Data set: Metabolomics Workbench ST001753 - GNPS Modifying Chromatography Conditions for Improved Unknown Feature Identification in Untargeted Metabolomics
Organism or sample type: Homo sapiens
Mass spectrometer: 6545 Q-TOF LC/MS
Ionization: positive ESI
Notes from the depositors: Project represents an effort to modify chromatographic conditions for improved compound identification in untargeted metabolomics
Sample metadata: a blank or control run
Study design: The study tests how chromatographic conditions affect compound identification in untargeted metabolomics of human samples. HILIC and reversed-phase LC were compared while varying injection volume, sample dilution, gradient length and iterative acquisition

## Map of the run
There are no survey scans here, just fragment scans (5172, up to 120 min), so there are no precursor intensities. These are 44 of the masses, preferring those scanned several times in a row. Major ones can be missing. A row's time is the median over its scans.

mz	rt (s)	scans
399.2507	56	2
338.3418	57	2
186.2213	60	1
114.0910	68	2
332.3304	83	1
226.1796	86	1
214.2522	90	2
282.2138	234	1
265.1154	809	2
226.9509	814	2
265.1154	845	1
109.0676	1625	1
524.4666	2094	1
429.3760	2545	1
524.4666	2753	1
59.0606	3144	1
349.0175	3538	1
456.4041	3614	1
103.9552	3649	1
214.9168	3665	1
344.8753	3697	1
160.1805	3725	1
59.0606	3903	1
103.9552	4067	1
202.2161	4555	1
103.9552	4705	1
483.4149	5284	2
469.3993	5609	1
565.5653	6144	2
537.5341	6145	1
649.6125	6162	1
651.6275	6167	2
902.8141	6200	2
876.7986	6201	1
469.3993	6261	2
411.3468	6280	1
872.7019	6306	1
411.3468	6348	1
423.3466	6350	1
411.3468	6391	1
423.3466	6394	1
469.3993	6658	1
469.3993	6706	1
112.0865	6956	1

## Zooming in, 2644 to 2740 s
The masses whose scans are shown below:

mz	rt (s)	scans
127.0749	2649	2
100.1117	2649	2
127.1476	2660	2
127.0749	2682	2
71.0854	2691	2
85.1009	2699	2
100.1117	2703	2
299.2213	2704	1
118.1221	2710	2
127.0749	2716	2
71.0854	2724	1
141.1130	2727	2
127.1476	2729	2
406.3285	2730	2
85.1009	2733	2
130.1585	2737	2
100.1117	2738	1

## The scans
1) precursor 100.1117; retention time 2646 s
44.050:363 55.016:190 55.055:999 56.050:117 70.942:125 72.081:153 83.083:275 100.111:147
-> Likely formula C6H13N ([M+H]+, ion C6H14N+). Estimated probability 0.86.
Annotated peaks: 44.050 = C2H6N+ (C4H8 lost); 55.055 = C4H7+ (C2H7N lost); 56.050 = C3H6N+ (C3H8 lost); 72.081 = C4H10N+ (C2H4 lost)

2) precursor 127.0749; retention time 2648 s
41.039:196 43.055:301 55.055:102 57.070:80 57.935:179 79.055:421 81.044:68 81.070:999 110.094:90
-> Likely formula C7H10O2 ([M+H]+, ion C7H11O2+). Estimated probability 0.90.
Annotated peaks: 41.039 = C3H5+ (C4H6O2 lost); 43.055 = C3H7+ (C4H4O2 lost); 55.055 = C4H7+ (C3H4O2 lost); 57.070 = C4H9+ (C3H2O2 lost); 79.055 = C6H7+ (CH4O2 lost); 81.070 = C6H9+ (CH2O2 lost)

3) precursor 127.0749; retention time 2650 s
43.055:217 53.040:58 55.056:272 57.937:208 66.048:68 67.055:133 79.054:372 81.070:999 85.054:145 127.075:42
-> Likely formula C7H10O2 ([M+H]+, ion C7H11O2+). Estimated probability 0.88.
Annotated peaks: 43.055 = C3H7+ (C4H4O2 lost); 53.040 = C4H5+ (C3H6O2 lost); 67.055 = C5H7+ (C2H4O2 lost); 79.054 = C6H7+ (CH4O2 lost); 81.070 = C6H9+ (CH2O2 lost); 127.075 = C7H11O2+ precursor

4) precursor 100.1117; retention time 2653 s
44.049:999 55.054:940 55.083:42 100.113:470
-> Likely formula C6H13N ([M+H]+, ion C6H14N+). Estimated probability 0.88.
Annotated peaks: 44.049 = C2H6N+ (C4H8 lost); 55.054 = C4H7+ (C2H7N lost); 100.113 = C6H14N+ precursor

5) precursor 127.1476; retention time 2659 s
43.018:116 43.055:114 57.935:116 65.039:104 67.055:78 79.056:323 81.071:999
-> The ion is C9H19+. Some main peaks are unassigned, so the spectrum may be mixed.

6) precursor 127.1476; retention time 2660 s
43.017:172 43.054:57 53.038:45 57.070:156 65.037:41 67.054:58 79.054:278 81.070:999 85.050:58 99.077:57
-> The ion is C9H19+. Some main peaks are unassigned, so the spectrum may be mixed.

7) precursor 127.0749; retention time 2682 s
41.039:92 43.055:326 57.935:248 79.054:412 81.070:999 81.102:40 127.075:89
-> Likely formula C7H10O2 ([M+H]+, ion C7H11O2+). Estimated probability 0.89.
Annotated peaks: 41.039 = C3H5+ (C4H6O2 lost); 79.054 = C6H7+ (CH4O2 lost); 81.070 = C6H9+ (CH2O2 lost); 127.075 = C7H11O2+ precursor

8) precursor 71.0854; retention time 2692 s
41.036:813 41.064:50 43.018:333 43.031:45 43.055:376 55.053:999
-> The ion is C5H11+. May be an in-source fragment. Estimated probability 0.97.
Annotated peaks: 43.055 = C3H7+ (C2H4 lost); 55.053 = C4H7+ (CH4 lost)

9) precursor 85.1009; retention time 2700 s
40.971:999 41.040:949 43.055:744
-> The ion is C6H13+.

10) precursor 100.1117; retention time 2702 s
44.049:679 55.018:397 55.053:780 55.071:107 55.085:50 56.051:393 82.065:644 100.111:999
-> Likely formula C6H13N ([M+H]+, ion C6H14N+).

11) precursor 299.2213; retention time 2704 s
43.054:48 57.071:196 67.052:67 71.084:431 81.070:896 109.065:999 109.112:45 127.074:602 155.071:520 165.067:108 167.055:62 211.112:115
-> Best ion formula, uncertain: C17H31O4+. The call may need more than this one scan. Estimated probability 0.61.
Annotated peaks: 43.054 = C3H7+; 57.071 = C4H9+; 81.070 = C6H9+; 109.065 = C7H9O+; 155.071 = C8H11O3+

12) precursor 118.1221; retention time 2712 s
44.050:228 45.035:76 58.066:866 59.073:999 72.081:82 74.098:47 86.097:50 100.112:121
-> Likely N,N-Diethylethanolamine, CCN(CC)CCO (C6H15NO, [M+H]+). Estimated probability 0.80. Class: Organonitrogen compounds.
Annotated peaks: 44.050 = C2H6N+ (C4H10O lost); 58.066 = C3H8N+ (C3H8O lost); 72.081 = C4H10N+ (C2H6O lost); 74.098 = C4H12N+ (C2H4O lost); 86.097 = C5H12N+ (CH4O lost); 100.112 = C6H14N+ (H2O lost)
Possible structures for C6H15NO [M+H]+ (probability): N,N-Diethylethanolamine, CCN(CC)CCO: 0.80; other: 0.20

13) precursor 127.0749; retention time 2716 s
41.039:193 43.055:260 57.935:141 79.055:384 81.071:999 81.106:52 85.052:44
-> Best ion formula, uncertain: C7H11O2+. The call may need more than this one scan.

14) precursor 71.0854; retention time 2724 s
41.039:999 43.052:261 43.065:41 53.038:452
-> The ion is C5H11+. May be an in-source fragment. Estimated probability 0.92.
Annotated peaks: 41.039 = C3H5+ (C2H6 lost)

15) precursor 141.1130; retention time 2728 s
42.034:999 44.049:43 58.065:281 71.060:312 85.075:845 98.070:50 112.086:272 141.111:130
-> C6H12N4, seen as [M+H]+. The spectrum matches Methenamine, C1N2CN3CN1CN(C2)C3 (MSI level 2).
Annotated peaks: 42.034 = C2H4N+ (C4H9N3 lost); 44.049 = C2H6N+ (C4H7N3 lost); 58.065 = C3H8N+ (C3H5N3 lost); 71.060 = C3H7N2+ (C3H6N2 lost); 85.075 = C4H9N2+ (C2H4N2 lost); 112.086 = C5H10N3+ (CH3N lost)

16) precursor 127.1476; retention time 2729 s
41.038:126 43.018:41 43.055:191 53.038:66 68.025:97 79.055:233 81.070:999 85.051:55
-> The ion is C9H19+. Some main peaks are unassigned, so the spectrum may be mixed.

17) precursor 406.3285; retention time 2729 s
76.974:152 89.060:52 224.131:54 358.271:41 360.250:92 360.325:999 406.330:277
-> Mass differences fit CH2O2 to 360.325. Low-mass fragments fit 89.060 C4H9O2+. Tentative formulas, best first: C25H44NO3+, score 0.55. Top candidate: [M+H]+ of C25H43NO3.

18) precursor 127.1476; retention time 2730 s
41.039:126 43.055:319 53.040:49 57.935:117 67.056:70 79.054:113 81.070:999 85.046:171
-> The ion is C9H19+. Some main peaks are unassigned, so the spectrum may be mixed.

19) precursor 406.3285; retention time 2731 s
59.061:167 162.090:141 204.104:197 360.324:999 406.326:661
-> Mass differences fit CH2O2 to 360.324. Low-mass fragments fit 59.061 C2H7N2+.

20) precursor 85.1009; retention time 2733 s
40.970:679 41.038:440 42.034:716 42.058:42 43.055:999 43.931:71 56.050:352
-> The ion is C6H13+. Some main peaks are unassigned, so the spectrum may be mixed.

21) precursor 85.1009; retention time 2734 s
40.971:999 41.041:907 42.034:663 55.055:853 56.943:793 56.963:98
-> The ion is C6H13+. Some main peaks are unassigned, so the spectrum may be mixed.

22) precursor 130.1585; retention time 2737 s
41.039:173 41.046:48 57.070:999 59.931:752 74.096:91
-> The ion is C8H20N+. Estimated probability 1.00. Class: Organonitrogen compounds.
Annotated peaks: 41.039 = C3H5+; 57.070 = C4H9+ (C4H11N lost); 74.096 = C4H12N+ (C4H8 lost)

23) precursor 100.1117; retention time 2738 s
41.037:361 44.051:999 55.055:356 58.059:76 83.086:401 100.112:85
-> The ion is C6H14N+. A better scan would help confirm this.

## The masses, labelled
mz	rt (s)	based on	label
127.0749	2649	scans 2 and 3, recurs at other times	probably C7H10O2 [M+H]+ (perhaps background, or a peak's tail)
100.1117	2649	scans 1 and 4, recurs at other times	probably C6H13N [M+H]+ (perhaps background, or a peak's tail)
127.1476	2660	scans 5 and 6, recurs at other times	probably C9H19+ (the spectrum may be mixed) (perhaps background, or a peak's tail)
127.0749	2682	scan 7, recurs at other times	probably C7H10O2 [M+H]+ (perhaps background, or a peak's tail)
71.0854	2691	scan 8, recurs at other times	probably C5H11+ (perhaps background, or a peak's tail)
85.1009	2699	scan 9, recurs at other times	probably C6H13+ (perhaps background, or a peak's tail)
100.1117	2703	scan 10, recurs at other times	probably C6H13N [M+H]+ (perhaps background, or a peak's tail)
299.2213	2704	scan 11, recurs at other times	tentatively C17H31O4+ (perhaps background, or a peak's tail)
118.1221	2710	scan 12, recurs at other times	likely N,N-Diethylethanolamine, C6H15NO [M+H]+, usually a lab contaminant (perhaps background, or a peak's tail)
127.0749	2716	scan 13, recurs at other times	tentatively C7H11O2+ (perhaps background, or a peak's tail)
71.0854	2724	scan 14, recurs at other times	probably C5H11+ (perhaps background, or a peak's tail)
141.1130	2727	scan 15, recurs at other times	putatively Methenamine, C6H12N4 [M+H]+, usually a lab contaminant (perhaps background, or a peak's tail)
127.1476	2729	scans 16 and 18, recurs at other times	probably C9H19+ (the spectrum may be mixed) (perhaps background, or a peak's tail)
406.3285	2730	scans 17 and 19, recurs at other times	unknown (perhaps background, or a peak's tail)
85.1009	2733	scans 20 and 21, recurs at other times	probably C6H13+ (the spectrum may be mixed) (perhaps background, or a peak's tail)
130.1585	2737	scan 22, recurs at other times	C8H20N+ (perhaps background, or a peak's tail)
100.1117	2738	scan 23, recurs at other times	probably C6H14N+ (perhaps background, or a peak's tail)